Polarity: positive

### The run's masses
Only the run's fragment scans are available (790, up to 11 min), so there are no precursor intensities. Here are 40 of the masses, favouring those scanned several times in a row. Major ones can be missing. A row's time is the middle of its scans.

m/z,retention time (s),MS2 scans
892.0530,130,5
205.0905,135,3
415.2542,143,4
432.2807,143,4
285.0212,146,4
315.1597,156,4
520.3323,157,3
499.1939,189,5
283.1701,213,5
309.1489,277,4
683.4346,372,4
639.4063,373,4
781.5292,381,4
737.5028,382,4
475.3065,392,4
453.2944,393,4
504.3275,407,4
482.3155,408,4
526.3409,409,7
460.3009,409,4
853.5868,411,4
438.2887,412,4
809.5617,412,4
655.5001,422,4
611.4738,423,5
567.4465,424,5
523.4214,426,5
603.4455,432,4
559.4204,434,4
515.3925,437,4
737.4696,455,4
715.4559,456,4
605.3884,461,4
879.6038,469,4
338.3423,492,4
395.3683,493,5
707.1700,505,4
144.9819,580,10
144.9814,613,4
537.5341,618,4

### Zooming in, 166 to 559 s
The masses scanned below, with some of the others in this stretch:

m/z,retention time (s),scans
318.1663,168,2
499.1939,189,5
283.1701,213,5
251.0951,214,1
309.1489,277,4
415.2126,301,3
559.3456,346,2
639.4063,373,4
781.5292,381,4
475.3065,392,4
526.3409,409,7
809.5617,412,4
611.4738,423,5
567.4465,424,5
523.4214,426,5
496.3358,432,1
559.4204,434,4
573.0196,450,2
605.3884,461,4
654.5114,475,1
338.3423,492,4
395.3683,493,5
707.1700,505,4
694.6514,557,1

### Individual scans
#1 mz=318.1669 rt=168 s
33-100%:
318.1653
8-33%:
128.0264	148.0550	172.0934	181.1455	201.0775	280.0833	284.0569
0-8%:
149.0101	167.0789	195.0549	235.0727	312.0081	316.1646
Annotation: Best ion formula, uncertain: C16H25NNaO4+. Another ion of the same compound would help confirm this.

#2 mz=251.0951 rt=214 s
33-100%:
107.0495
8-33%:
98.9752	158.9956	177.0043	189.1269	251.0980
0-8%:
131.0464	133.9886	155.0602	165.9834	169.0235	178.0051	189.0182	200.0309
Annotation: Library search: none. Formula: undetermined. Low-mass fragments fit 107.0495 C7H7O+.

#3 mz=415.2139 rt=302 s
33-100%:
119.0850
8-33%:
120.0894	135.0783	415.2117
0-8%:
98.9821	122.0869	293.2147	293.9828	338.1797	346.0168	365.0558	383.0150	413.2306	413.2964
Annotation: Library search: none. Formula: undetermined. Low-mass fragments fit 119.0850 C9H11+.

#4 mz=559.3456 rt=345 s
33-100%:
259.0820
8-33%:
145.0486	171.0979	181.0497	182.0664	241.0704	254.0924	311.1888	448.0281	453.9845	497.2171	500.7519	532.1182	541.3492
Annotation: Best ion formula, uncertain: C29H51O10+. This scan alone may not settle the call.

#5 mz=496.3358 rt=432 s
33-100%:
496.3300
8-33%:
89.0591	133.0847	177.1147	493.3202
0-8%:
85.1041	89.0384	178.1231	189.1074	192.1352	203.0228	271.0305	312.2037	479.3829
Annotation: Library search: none. Formula: undetermined. Low-mass fragments fit 89.0591 C4H9O2+, 89.0384 C7H5+. Often a marker: 89.0591 (polyethylene glycol unit); isomers are possible.

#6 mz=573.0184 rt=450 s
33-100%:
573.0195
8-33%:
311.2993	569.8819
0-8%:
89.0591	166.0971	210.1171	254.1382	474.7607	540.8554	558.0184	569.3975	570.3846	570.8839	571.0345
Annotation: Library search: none. Formula: undetermined. Low-mass fragments fit 166.0971 C8H12N3O+, 89.0591 C4H9O2+. Often a marker: 89.0591 (polyethylene glycol unit); isomers are possible.

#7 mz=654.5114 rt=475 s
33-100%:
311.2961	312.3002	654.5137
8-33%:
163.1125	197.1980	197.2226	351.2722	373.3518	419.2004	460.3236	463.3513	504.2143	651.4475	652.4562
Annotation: Best ion formula, uncertain: C34H72NO10+. This scan alone may not settle the call.

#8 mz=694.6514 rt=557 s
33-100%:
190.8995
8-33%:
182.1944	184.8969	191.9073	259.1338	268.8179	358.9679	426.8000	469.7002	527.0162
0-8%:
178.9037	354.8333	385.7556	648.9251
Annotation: Likely inorganic or metal-containing ion.

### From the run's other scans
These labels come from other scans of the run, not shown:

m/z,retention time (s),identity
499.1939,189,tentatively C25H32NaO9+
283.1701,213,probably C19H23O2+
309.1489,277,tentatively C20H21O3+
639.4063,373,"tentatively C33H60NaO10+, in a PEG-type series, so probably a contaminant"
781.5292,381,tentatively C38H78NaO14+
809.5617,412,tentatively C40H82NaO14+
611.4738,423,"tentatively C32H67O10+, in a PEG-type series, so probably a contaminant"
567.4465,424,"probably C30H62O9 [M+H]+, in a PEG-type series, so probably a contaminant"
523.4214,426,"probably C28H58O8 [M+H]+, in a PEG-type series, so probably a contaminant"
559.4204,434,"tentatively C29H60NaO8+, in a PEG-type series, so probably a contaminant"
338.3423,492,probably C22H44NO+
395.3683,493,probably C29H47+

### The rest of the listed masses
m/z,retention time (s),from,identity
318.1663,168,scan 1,"tentatively C16H25NNaO4+, in a PEG-type series, so probably a contaminant"
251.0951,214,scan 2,no label
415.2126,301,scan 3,no label
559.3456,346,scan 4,tentatively C29H51O10+
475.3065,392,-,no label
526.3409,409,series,"likely an ethoxylated polymer, in a series with steps of C2H4O"
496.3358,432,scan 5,no label
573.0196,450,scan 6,no label
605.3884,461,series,"likely an ethoxylated polymer, in a series with steps of C2H4O"
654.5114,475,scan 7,tentatively C34H72NO10+
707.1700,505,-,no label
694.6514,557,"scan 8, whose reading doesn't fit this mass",no label